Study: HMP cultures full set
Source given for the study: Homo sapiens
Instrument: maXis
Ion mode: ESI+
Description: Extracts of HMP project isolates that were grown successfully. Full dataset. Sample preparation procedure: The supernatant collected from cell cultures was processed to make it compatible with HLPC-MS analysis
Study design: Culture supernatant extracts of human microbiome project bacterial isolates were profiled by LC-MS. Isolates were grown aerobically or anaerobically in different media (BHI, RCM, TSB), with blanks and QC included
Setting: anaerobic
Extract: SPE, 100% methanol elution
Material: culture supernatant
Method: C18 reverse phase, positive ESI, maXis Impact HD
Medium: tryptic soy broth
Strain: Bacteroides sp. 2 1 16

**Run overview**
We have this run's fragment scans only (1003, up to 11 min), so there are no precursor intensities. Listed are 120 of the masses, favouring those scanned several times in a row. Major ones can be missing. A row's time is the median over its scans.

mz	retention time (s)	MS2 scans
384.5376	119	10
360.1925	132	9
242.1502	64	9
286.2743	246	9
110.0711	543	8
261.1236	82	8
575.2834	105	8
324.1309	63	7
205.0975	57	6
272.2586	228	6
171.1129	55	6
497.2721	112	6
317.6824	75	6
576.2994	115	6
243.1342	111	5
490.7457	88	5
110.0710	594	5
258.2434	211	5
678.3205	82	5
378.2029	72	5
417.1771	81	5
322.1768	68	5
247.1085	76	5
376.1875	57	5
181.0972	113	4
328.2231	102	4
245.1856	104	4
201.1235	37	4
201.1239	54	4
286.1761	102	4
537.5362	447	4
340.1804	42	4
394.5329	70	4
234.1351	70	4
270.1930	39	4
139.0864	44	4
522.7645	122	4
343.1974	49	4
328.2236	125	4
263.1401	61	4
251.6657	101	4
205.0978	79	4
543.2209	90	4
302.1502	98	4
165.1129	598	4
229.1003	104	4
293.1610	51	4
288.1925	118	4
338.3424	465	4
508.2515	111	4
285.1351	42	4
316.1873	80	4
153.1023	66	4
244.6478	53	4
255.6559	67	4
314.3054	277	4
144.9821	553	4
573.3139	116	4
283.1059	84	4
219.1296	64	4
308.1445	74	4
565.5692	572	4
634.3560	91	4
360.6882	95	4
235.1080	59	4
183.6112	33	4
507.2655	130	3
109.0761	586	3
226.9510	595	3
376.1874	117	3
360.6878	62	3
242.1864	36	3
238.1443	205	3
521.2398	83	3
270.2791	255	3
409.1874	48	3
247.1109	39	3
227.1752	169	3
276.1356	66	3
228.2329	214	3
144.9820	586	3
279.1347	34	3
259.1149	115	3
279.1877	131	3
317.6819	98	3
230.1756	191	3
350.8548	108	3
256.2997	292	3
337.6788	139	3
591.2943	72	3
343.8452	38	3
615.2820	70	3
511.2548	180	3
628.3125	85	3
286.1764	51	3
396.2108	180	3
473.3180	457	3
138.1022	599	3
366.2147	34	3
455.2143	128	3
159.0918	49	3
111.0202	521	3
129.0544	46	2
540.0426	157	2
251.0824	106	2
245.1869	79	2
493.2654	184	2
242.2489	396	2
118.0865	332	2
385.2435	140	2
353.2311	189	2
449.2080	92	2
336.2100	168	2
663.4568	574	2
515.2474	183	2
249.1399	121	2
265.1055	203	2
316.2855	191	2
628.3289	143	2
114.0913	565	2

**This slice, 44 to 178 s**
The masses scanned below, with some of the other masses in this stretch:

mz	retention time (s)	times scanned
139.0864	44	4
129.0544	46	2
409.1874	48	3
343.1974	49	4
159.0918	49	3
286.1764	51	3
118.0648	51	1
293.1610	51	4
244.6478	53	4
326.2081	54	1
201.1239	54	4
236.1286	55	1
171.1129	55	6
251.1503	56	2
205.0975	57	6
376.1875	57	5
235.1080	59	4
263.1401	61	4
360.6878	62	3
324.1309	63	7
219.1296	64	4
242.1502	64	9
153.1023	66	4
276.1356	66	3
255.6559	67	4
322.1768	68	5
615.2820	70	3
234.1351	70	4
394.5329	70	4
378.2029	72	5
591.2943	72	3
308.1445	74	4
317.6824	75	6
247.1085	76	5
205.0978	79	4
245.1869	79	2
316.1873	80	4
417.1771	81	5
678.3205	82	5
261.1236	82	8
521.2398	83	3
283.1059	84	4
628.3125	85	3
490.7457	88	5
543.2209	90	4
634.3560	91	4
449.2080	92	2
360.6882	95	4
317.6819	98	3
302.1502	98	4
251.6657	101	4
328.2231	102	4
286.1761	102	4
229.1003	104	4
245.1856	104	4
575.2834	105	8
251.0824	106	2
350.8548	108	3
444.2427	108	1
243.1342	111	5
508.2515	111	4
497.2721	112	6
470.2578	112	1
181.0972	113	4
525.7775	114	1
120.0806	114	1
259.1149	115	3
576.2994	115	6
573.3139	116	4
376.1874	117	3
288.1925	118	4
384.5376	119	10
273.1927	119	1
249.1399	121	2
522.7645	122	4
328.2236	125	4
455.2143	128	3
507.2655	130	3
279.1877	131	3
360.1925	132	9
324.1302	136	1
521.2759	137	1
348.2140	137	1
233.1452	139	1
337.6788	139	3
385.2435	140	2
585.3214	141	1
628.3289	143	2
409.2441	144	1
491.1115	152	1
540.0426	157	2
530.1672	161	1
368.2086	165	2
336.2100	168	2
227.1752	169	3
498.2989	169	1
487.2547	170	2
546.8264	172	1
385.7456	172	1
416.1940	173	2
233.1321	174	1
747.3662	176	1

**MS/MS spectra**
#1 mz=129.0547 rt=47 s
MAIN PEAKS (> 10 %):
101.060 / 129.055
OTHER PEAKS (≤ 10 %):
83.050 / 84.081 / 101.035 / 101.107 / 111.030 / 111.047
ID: Likely formula C6H8O3 ([M+H]+, ion C6H9O3+).
Assigned peaks:
  129.055 = precursor
  101.060 = C5H9O2+
  83.050 = C5H7O+

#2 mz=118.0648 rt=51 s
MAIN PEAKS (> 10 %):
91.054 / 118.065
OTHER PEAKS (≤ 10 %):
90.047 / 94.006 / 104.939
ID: Ion formula C8H8N+; adduct and structure open. This scan alone may not settle the call.
Assigned peaks:
  118.065 = precursor
  91.054 = C7H7+
  90.047 = C7H6+•

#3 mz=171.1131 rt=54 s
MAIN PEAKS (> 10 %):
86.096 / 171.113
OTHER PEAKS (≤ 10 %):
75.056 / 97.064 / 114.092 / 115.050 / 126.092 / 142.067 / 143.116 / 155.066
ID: Likely formula C8H14N2O2 ([M+H]+, ion C8H15N2O2+). Likely class: Carboxylic acids and derivatives.
Assigned peaks:
  171.113 = precursor
  143.116 = C7H15N2O+
  126.092 = C7H12NO+
  115.050 = C4H7N2O2+
  97.064 = C6H9O+
  86.096 = C5H12N+
  75.056 = C2H7N2O+
Structure candidates, most likely first:
  Gly-Leu, CC(C)CC(NC(=O)CN)C(=O)O as [M+H-H2O]+ 13%
  3-butylpiperazine-2,5-dione, CCCCC1NC(=O)CNC1=O as [M+H]+ 5%
  none of these 82%

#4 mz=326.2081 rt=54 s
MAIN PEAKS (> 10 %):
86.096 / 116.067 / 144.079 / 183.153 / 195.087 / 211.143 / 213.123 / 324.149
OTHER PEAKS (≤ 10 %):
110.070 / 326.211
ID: Tentatively Ile-Pro-Pro, CCC(C)C(N)C(=O)N1CCCC1C(=O)N1CCCC1C(=O)O or a related isomer (C16H27N3O4, [M+H]+). Likely class: Polypeptides.
Assigned peaks:
  213.123 = C10H17N2O3+
  211.143 = C11H19N2O2+
  144.079 = C10H10N+
  110.070 = C5H8N3+
  86.096 = C5H12N+

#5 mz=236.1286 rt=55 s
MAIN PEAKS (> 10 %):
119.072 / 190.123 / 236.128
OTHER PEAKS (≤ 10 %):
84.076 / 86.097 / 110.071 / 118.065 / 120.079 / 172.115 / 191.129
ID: Likely formula C13H17NO3 ([M+H]+, ion C13H18NO3+).
Assigned peaks:
  236.128 = precursor
  190.123 = C12H16NO+
  120.079 = C8H10N+
  119.072 = C8H9N+•
  118.065 = C8H8N+
  86.097 = C5H12N+
Structure candidates for C13H17NO3 [M+H]+, most likely first:
  CC(=O)C(C)NC(Cc1ccccc1)C(=O)O (in silico) 19%
  none of these 81%

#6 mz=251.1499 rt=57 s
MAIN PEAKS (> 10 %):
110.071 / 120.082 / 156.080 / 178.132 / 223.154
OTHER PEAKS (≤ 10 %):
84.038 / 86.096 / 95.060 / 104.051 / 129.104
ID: Likely formula C12H18N4O2 ([M+H]+, ion C12H19N4O2+). Likely class: Carboxylic acids and derivatives. This scan alone may not settle the call.
Assigned peaks:
  223.154 = C11H19N4O+
  178.132 = C10H16N3+
  156.080 = C11H10N+
  110.071 = C5H8N3+
  95.060 = C5H7N2+
  86.096 = C5H12N+
Structure candidates, most likely first:
  Histidinyl-Isoleucine, CCC(C)C(NC(=O)C(N)Cc1c[nH]cn1)C(=O)O as [M+H-H2O]+ 16%
  Cyclo(histidyl-leucyl), CC(C)CC1NC(=O)C(Cc2cnc[nH]2)NC1=O as [M+H]+ 14%
  Histidinyl-Leucine, CC(C)CC(NC(=O)C(N)Cc1c[nH]cn1)C(=O)O as [M+H-H2O]+ 11%
  none of these 59%

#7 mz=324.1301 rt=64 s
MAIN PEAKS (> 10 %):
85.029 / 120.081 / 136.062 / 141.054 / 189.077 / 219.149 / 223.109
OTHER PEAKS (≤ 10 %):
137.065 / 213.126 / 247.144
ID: Likely formula C13H17N5O5 ([M+H]+, ion C13H18N5O5+). Likely class: Purine nucleosides.
Assigned peaks:
  141.054 = C7H9O3+
  136.062 = C5H6N5+
  120.081 = C8H10N+
  85.029 = C4H5O2+
Structure candidates for C13H17N5O5 [M+H]+, most likely first:
  CCC(=O)OC1C(O)C(CO)OC1n1cnc2c(N)ncnc21 17%
  CCOC1OC2C(CO)OC(n3cnc4c(N)ncnc43)C2O1 12%
  none of these 71%

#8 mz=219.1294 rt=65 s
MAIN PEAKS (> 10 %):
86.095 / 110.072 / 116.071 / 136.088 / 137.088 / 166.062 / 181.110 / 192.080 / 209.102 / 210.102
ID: No formula scored well. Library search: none.

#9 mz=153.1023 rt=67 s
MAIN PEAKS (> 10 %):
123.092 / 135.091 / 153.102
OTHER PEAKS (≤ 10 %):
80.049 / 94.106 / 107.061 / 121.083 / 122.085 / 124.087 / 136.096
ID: Likely formula C8H12N2O ([M+H]+, ion C8H13N2O+).
Assigned peaks:
  153.102 = precursor
  135.091 = C8H11N2+
  123.092 = C7H11N2+
  107.061 = C6H7N2+
  80.049 = C5H6N+

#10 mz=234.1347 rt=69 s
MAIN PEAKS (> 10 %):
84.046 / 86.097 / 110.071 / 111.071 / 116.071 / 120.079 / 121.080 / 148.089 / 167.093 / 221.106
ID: Fragments with one fitting formula: 116.071 C5H10NO2+, 86.097 C5H12N+. Often a marker: 86.097 (leucine or isoleucine immonium); isomers are possible. No formula scored well. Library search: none.

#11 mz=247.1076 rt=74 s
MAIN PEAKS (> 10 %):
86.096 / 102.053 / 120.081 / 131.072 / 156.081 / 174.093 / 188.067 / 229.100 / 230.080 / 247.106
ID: Ion formula C13H15N2O3+; adduct and structure open.
Assigned peaks:
  247.106 = precursor
  230.080 = C13H12NO3+
  156.081 = C11H10N+
  131.072 = C9H9N+•
  120.081 = C8H10N+
  102.053 = C4H8NO2+

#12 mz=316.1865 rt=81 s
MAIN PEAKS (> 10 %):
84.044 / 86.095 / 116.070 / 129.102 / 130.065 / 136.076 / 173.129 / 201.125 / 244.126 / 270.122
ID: Likely formula C14H25N3O5 ([M+H]+, ion C14H26N3O5+).
Assigned peaks:
  270.122 = C12H18N2O5+•
  201.125 = C12H15N3+•
  173.129 = C8H17N2O2+
  136.076 = C8H10NO+
  130.065 = C9H8N+
  129.102 = C6H13N2O+
  116.070 = C5H10NO2+
  86.095 = C5H12N+
  84.044 = C4H6NO+

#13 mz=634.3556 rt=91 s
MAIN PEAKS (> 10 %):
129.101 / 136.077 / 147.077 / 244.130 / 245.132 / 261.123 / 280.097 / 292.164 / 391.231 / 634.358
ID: Likely formula C30H47N7O8 ([M+H]+, ion C30H48N7O8+). Likely class: Carboxylic acids and derivatives.
Assigned peaks:
  634.358 = precursor
  292.164 = C15H22N3O3+
  261.123 = C14H17N2O3+
  147.077 = C5H11N2O3+
  129.101 = C6H13N2O+
Structure candidates for C30H47N7O8 [M+H]+, most likely first:
  CC(C)C(NC(=O)C(CCCCN)NC(=O)C(N)Cc1ccc(O)cc1)C(=O)N1CCCC1C(=O)NC(CCC(N)=O)C(=O)O (in silico) 21%
  CC(C)C(NC(=O)C(Cc1ccc(O)cc1)NC(=O)C(N)CCCCN)C(=O)N1CCCC1C(=O)NC(CCC(N)=O)C(=O)O (in silico) 4%
  none of these 75%

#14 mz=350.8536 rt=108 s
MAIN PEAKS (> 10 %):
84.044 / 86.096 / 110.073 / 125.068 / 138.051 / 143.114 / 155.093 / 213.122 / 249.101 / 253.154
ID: Fragments with one fitting formula: 86.096 C5H12N+, 84.044 C4H6NO+. Often a marker: 86.096 (leucine or isoleucine immonium), 84.044 (glutamate or glutamine fragment); isomers are possible. No formula scored well. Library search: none.

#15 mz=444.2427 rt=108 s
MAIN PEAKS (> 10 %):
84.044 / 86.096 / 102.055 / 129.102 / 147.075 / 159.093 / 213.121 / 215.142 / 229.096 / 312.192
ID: Likely formula C19H33N5O7 ([M+H]+, ion C19H34N5O7+). This scan alone may not settle the call.
Assigned peaks:
  229.096 = C13H13N2O2+
  215.142 = C15H19O+
  147.075 = C5H11N2O3+
  129.102 = C6H13N2O+
  102.055 = C4H8NO2+
  86.096 = C5H12N+
  84.044 = C4H6NO+

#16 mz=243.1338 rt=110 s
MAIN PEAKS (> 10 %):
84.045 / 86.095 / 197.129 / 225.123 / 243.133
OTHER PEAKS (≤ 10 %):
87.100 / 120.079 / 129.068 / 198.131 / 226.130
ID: Likely formula C11H18N2O4 ([M+H]+, ion C11H19N2O4+). Likely class: Carboxylic acids and derivatives.
Assigned peaks:
  243.133 = precursor
  225.123 = C11H17N2O3+
  197.129 = C10H17N2O2+
  86.095 = C5H12N+
  84.045 = C4H6NO+
Structure candidates for C11H18N2O4 [M+H]+, most likely first:
  3-(5-butan-2-yl-3,6-dioxopiperazin-2-yl)propanoic acid, CCC(C)C1NC(=O)C(CCC(=O)O)NC1=O 7%
  PyroglutamylIsoleucine, CCC(C)C(NC(=O)C1CCC(=O)N1)C(=O)O 6%
  Pyroglutamylleucine, CC(C)CC(NC(=O)C1CCC(=O)N1)C(=O)O 5%
  none of these 82%

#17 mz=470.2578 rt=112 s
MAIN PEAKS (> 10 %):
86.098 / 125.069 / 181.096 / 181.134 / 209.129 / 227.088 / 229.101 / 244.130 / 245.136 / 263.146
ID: No formula scored well. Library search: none.

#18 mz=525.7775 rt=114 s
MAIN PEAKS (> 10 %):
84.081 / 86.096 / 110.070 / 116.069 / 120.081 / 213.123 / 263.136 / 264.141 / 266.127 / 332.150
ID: Fragments with one fitting formula: 120.081 C8H10N+, 116.069 C5H10NO2+, 86.096 C5H12N+, 84.081 C5H10N+. Often a marker: 120.081 (phenylalanine immonium), 86.096 (leucine or isoleucine immonium), 84.081 (lysine or pipecolate immonium); isomers are possible. No formula scored well. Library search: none.

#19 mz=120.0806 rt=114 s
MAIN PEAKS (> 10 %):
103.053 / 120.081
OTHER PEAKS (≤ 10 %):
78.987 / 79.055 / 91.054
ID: Ion formula C8H10N+; adduct and structure open. Possibly formed in the source.
Assigned peaks:
  120.081 = precursor
  103.053 = C8H7+
  91.054 = C7H7+
  79.055 = C6H7+

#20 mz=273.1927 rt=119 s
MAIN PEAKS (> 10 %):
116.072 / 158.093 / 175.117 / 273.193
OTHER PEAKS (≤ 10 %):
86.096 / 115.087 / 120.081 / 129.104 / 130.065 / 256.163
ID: Likely formula C12H24N4O3 ([M+H]+, ion C12H25N4O3+). Likely class: Carboxylic acids and derivatives.
Assigned peaks:
  273.193 = precursor
  158.093 = C6H12N3O2+
  130.065 = C9H8N+
  120.081 = C8H10N+
  115.087 = C5H11N2O+
  86.096 = C5H12N+
Structure candidates for C12H24N4O3 [M+H]+, most likely first:
  Arg-C6:0, CCCCCC(=O)NC(CCCNC(=N)N)C(=O)O (in silico) 8%
  CCCCCC(=O)NC(=N)NCCCC(N)C(=O)O (in silico) 3%
  none of these 89%

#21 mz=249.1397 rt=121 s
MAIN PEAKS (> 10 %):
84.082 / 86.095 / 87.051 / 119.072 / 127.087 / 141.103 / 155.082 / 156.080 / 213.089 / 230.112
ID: Fragments with one fitting formula: 156.080 C11H10N+, 141.103 C7H13N2O+, 86.095 C5H12N+. Often a marker: 86.095 (leucine or isoleucine immonium); isomers are possible. No formula scored well. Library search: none.

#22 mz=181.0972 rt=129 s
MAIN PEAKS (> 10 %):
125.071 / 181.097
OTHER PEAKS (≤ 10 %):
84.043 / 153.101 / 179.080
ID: Ion formula C9H13N2O2+; adduct and structure open. Possibly formed in the source.
Assigned peaks:
  181.097 = precursor
  153.101 = C8H13N2O+
  125.071 = C6H9N2O+
  84.043 = C4H6NO+

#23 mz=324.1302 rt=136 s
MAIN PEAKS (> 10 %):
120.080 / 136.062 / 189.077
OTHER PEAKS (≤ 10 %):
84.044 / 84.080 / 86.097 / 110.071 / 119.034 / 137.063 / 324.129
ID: Likely CCOC1OC2C(CO)OC(n3cnc4c(N)ncnc43)C2O1 or a close isomer (C13H17N5O5, [M+H]+).
Assigned peaks:
  324.129 = precursor
  136.062 = C5H6N5+
  120.080 = C8H10N+
  119.034 = C4H7O4+
  110.071 = C5H8N3+
Structure candidates for C13H17N5O5 [M+H]+, most likely first:
  CCOC1OC2C(CO)OC(n3cnc4c(N)ncnc43)C2O1 18%
  CCC(=O)OC1C(O)C(CO)OC1n1cnc2c(N)ncnc21 6%
  none of these 76%

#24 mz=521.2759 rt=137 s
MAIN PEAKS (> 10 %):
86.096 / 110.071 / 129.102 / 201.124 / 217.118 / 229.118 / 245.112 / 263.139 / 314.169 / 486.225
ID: Fragments with one fitting formula: 86.096 C5H12N+. Often a marker: 86.096 (leucine or isoleucine immonium); isomers are possible. No formula scored well. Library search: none.

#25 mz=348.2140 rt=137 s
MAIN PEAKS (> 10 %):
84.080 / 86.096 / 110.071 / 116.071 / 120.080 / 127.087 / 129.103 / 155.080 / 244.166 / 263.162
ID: Fragments with one fitting formula: 129.103 C6H13N2O+, 127.087 C6H11N2O+, 120.080 C8H10N+, 116.071 C5H10NO2+, 86.096 C5H12N+, 84.080 C5H10N+. Often a marker: 120.080 (phenylalanine immonium), 86.096 (leucine or isoleucine immonium), 84.080 (lysine or pipecolate immonium); isomers are possible. No formula scored well. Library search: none.

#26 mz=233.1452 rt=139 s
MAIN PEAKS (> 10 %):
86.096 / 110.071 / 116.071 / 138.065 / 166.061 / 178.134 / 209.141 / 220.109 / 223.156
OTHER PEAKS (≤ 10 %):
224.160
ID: No formula scored well. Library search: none.

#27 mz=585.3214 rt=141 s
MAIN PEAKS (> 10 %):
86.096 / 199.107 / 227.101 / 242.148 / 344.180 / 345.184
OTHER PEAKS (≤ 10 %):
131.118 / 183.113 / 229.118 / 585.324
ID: Likely formula C26H44N6O9 ([M+H]+, ion C26H45N6O9+). Likely class: Carboxylic acids and derivatives.
Assigned peaks:
  585.324 = precursor
  344.180 = C15H26N3O6+
  227.101 = C10H15N2O4+
  199.107 = C9H15N2O3+
  183.113 = C9H15N2O2+
  131.118 = C6H15N2O+
  86.096 = C5H12N+
Structure candidates for C26H44N6O9 [M+H]+, most likely first:
  CC(C)CC(N)C(=O)NC(CCC(N)=O)C(=O)N1CCCC1C(=O)NC(CCC(=O)O)C(=O)NC(C(=O)O)C(C)C (in silico) 11%
  CCC(C)C(N)C(=O)NC(CCC(N)=O)C(=O)N1CCCC1C(=O)NC(CCC(=O)O)C(=O)NC(C(=O)O)C(C)C (in silico) 7%
  none of these 82%

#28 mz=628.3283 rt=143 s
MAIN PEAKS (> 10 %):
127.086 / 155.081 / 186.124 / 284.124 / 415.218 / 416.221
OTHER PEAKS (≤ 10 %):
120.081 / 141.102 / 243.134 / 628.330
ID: Likely formula C27H45N7O10 ([M+H]+, ion C27H46N7O10+).
Assigned peaks:
  628.330 = precursor
  415.218 = C18H31N4O7+
  186.124 = C8H16N3O2+
  155.081 = C7H11N2O2+
  141.102 = C7H13N2O+
  127.086 = C6H11N2O+
  120.081 = C8H10N+
Structure candidates for C27H45N7O10 [M+H]+, most likely first:
  CCC(C)C(NC(=O)C(CCC(=O)O)NC(=O)CNC(=O)C1CCCN1C(=O)C(NC(=O)C(N)CC(N)=O)C(C)C)C(=O)O (in silico) 8%
  CC(C)CC(NC(=O)C(CCC(=O)O)NC(=O)CNC(=O)C1CCCN1C(=O)C(NC(=O)C(N)CC(N)=O)C(C)C)C(=O)O (in silico) 3%
  none of these 89%

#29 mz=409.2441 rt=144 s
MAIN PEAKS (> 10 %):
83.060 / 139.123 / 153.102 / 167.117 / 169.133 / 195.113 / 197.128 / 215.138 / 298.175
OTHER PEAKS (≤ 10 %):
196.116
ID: Likely formula C20H32N4O5 ([M+H]+, ion C20H33N4O5+). Likely class: Carboxylic acids and derivatives.
Assigned peaks:
  298.175 = C14H24N3O4+
  215.138 = C10H19N2O3+
  197.128 = C10H17N2O2+
  195.113 = C10H15N2O2+
  169.133 = C9H17N2O+
  167.117 = C9H15N2O+
  153.102 = C8H13N2O+
  139.123 = C8H15N2+
  83.060 = C4H7N2+
Structure candidates for C20H32N4O5 [M+H]+, most likely first:
  CC(C)C(NC(=O)C1CCCN1C(=O)C1CCCN1C(=O)C1CCCN1)C(=O)O (in silico) 7%
  CC(C)C(NC(=O)C1CCCN1C(=O)C1CCCN1)C(=O)N1CCCC1C(=O)O (in silico) 5%
  none of these 88%

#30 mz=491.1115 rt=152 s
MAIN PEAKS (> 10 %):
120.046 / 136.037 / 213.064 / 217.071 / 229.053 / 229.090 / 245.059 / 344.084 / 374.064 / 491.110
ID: Tentative formulas, best first: C22H23N2O9S+, score 0.32. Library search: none.

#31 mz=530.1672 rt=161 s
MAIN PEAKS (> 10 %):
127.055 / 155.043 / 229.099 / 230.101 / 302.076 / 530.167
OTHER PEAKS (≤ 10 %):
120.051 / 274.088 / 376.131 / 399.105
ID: Level 4: C25H21FN9O4+.
Assigned peaks:
  530.167 = precursor
  127.055 = C7H8FO+

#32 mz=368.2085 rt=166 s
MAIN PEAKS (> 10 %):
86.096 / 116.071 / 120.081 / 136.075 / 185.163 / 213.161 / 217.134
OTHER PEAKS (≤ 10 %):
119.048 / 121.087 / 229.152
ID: Fragments with one fitting formula: 120.081 C8H10N+, 116.071 C5H10NO2+, 86.096 C5H12N+. Often a marker: 120.081 (phenylalanine immonium), 86.096 (leucine or isoleucine immonium); isomers are possible. No formula scored well. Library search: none.

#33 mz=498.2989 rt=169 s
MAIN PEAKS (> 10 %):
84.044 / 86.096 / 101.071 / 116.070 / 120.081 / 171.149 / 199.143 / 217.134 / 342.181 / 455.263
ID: Fragments with one fitting formula: 120.081 C8H10N+, 116.070 C5H10NO2+, 101.071 C4H9N2O+, 86.096 C5H12N+. Often a marker: 120.081 (phenylalanine immonium); isomers are possible. No formula scored well. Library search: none.

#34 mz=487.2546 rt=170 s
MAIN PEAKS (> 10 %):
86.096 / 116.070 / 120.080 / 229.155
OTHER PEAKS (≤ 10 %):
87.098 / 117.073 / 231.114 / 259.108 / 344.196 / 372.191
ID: Likely formula C25H34N4O6 ([M+H]+, ion C25H35N4O6+). Likely class: Polypeptides.
Assigned peaks:
  372.191 = C20H26N3O4+
  229.155 = C11H21N2O3+
  120.080 = C8H10N+
  116.070 = C5H10NO2+
  86.096 = C5H12N+
Structure candidates for C25H34N4O6 [M+H]+, most likely first:
  CC(C)CC(NC(=O)C(Cc1ccccc1)NC(=O)C1CCC(=O)N1)C(=O)N1CCCC1C(=O)O (in silico) 9%
  CCC(C)C(NC(=O)C(Cc1ccccc1)NC(=O)C1CCC(=O)N1)C(=O)N1CCCC1C(=O)O (in silico) 5%
  none of these 86%

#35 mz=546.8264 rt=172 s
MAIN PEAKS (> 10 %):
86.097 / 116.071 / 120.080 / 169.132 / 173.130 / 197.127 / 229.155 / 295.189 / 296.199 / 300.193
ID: Fragments with one fitting formula: 120.080 C8H10N+, 116.071 C5H10NO2+, 86.097 C5H12N+. Often a marker: 120.080 (phenylalanine immonium), 86.097 (leucine or isoleucine immonium); isomers are possible. No formula scored well. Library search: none.

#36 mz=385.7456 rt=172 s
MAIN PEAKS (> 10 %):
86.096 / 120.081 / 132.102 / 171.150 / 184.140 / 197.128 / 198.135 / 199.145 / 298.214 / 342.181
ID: Fragments with one fitting formula: 171.150 C9H19N2O+, 120.081 C8H10N+, 86.096 C5H12N+. Often a marker: 120.081 (phenylalanine immonium), 86.096 (leucine or isoleucine immonium); isomers are possible. No formula scored well. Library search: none.

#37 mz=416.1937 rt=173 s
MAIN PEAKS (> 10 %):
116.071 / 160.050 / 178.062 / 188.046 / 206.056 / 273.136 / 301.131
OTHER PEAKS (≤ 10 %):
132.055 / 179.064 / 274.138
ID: Likely formula C20H25N5O5 ([M+H]+, ion C20H26N5O5+). Likely class: Carboxylic acids and derivatives.
Assigned peaks:
  206.056 = C9H8N3O3+
  160.050 = C8H6N3O+
  132.055 = C7H6N3+
  116.071 = C5H10NO2+

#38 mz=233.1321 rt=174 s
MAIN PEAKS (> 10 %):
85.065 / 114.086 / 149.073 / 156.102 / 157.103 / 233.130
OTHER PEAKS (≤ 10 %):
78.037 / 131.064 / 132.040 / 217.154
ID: Likely formula C10H20N2O2S ([M+H]+, ion C10H21N2O2S+). Likely class: Carboxylic acids and derivatives.
Assigned peaks:
  233.130 = precursor
  156.102 = C8H14NO2+
  149.073 = C5H13N2OS+
  131.064 = C5H11N2S+
  85.065 = C5H9O+
  78.037 = C2H8NS+
Structure candidates for C10H20N2O2S [M+H]+, most likely first:
  CC(C)CC(=O)NCCC(=O)NCCS (in silico) 13%
  none of these 87%

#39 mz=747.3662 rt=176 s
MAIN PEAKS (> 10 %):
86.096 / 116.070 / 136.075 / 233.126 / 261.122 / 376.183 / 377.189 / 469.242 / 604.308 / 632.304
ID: Likely formula C39H50N6O9 ([M+H]+, ion C39H51N6O9+). Likely class: Polypeptides.
Assigned peaks:
  632.304 = C34H42N5O7+
  261.122 = C14H17N2O3+
  136.075 = C8H10NO+
  116.070 = C5H10NO2+
  86.096 = C5H12N+
Structure candidates for C39H50N6O9 [M+H]+, most likely first:
  CC(C)CC(NC(=O)C(Cc1ccccc1)NC(=O)C1CCC(=O)N1)C(=O)N1CCCC1C(=O)NC(Cc1ccc(O)cc1)C(=O)N1CCCC1C(=O)O (in silico) 18%
  none of these 82%

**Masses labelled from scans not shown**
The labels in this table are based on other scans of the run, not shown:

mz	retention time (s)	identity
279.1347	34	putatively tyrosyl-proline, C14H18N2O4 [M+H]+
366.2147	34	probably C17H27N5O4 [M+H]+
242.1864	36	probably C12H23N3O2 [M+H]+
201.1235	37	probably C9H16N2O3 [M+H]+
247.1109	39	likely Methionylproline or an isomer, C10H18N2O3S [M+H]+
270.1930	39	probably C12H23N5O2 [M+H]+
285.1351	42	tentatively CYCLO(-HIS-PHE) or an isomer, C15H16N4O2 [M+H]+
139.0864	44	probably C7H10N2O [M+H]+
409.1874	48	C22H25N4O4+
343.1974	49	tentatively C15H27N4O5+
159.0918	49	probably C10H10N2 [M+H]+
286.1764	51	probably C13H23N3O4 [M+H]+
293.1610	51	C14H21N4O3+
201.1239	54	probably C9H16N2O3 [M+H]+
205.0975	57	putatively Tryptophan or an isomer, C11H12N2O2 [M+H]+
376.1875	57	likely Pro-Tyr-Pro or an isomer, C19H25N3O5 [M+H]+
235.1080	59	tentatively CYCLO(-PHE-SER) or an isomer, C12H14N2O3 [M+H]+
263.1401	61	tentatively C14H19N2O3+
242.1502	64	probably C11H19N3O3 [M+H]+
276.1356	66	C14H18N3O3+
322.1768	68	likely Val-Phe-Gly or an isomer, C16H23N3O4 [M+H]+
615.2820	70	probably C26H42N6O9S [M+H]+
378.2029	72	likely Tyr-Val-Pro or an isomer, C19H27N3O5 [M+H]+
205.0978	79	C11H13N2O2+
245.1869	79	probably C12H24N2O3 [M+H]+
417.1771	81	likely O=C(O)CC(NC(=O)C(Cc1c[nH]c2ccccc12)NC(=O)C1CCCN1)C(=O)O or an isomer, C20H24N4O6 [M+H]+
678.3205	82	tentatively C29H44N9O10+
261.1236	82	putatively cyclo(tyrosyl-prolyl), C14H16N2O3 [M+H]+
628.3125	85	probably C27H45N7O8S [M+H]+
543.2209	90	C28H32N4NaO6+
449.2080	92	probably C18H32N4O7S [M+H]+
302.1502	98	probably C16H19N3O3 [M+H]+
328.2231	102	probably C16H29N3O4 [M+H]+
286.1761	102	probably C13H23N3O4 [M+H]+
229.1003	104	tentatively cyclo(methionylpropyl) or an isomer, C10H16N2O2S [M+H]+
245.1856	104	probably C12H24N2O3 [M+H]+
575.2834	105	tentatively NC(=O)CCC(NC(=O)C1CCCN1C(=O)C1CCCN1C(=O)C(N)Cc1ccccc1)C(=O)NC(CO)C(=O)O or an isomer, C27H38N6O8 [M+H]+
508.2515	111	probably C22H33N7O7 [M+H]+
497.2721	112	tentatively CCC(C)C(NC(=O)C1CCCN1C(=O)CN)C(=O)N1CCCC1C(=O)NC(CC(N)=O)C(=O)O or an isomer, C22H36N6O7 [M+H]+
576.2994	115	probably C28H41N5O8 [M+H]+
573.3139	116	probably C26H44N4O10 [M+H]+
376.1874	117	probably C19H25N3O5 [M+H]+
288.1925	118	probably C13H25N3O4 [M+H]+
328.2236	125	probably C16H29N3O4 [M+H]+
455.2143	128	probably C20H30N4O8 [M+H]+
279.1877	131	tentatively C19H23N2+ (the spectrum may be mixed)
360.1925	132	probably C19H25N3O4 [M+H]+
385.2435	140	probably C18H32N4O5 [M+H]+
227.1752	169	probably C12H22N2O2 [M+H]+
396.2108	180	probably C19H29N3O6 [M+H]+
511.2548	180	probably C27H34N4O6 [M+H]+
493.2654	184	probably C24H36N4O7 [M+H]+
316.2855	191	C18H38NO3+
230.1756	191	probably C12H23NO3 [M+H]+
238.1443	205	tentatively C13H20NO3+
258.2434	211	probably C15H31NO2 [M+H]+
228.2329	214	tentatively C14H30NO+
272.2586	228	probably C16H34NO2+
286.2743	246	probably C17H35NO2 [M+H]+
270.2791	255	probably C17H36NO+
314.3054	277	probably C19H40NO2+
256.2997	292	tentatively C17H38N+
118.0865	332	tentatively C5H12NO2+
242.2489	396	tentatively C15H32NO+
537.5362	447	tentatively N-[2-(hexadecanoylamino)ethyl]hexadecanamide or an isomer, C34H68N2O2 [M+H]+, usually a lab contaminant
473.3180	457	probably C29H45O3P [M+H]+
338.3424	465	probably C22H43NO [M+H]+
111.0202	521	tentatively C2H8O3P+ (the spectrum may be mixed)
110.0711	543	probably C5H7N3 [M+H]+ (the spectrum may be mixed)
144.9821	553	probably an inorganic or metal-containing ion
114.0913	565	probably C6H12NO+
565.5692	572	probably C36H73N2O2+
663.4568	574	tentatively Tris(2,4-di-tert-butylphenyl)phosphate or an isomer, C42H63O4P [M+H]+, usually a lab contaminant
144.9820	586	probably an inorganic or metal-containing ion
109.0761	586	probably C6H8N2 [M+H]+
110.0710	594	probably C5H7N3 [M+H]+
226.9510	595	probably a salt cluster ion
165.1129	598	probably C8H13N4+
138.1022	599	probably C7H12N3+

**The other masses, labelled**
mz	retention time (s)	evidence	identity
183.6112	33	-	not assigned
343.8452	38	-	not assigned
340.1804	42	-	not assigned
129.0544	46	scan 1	probably C6H8O3 [M+H]+
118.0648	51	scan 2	probably C8H8N+
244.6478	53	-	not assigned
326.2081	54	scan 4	tentatively Ile-Pro-Pro or an isomer, C16H27N3O4 [M+H]+
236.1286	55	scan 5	probably C13H17NO3 [M+H]+
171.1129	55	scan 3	probably C8H14N2O2 [M+H]+
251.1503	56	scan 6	probably C12H18N4O2 [M+H]+
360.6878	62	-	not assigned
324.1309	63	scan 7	probably C13H17N5O5 [M+H]+
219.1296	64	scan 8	not assigned
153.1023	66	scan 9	probably C8H12N2O [M+H]+
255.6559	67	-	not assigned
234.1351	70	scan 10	not assigned
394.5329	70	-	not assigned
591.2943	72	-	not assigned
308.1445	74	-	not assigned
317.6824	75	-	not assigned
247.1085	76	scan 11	C13H15N2O3+
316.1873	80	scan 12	probably C14H25N3O5 [M+H]+
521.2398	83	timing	probably [2M+H]+ of the molecule that gives 261.1236 (putatively cyclo(tyrosyl-prolyl))
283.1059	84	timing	probably [M+Na]+ of the molecule that gives 261.1236 (putatively cyclo(tyrosyl-prolyl))
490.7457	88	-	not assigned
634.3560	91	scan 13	probably C30H47N7O8 [M+H]+
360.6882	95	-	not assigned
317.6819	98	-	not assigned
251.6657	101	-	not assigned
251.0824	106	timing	probably [M+Na]+ of the molecule that gives 229.1003 (tentatively cyclo(methionylpropyl) or an isomer)
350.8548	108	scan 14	not assigned
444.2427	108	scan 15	probably C19H33N5O7 [M+H]+
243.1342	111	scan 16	probably C11H18N2O4 [M+H]+
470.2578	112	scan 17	not assigned
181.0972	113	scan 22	C9H13N2O2+
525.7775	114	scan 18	not assigned
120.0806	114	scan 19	C8H10N+
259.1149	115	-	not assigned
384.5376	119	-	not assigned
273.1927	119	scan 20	probably C12H24N4O3 [M+H]+
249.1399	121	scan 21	not assigned
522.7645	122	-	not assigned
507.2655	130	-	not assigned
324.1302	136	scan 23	likely CCOC1OC2C(CO)OC(n3cnc4c(N)ncnc43)C2O1 or an isomer, C13H17N5O5 [M+H]+
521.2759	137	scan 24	not assigned
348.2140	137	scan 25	not assigned
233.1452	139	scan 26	not assigned
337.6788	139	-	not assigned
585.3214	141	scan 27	probably C26H44N6O9 [M+H]+
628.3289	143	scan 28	probably C27H45N7O10 [M+H]+
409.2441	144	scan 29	probably C20H32N4O5 [M+H]+
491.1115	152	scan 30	not assigned
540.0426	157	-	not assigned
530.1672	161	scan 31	C25H21FN9O4+
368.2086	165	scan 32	not assigned
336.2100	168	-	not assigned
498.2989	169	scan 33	not assigned
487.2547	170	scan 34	probably C25H34N4O6 [M+H]+
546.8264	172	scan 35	not assigned
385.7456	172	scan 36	not assigned
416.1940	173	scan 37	probably C20H25N5O5 [M+H]+
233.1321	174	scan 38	probably C10H20N2O2S [M+H]+
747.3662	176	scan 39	probably C39H50N6O9 [M+H]+
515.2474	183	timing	probably [M+Na]+ of the molecule that gives 493.2654 (C24H36N4O7)
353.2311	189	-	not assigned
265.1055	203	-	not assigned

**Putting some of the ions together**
- At 82 s, 3 masses probably come from one molecule, putatively cyclo(tyrosyl-prolyl) (C14H16N2O3): 261.1236 [M+H]+, 283.1059 [M+Na]+ and 521.2398 [2M+H]+.
- At 104 s, 2 masses probably come from one molecule, tentatively cyclo(methionylpropyl) or an isomer (C10H16N2O2S): 229.1003 [M+H]+ and 251.0824 [M+Na]+.
- At 184 s, 2 masses probably come from one molecule, C24H36N4O7: 493.2654 [M+H]+ and 515.2474 [M+Na]+.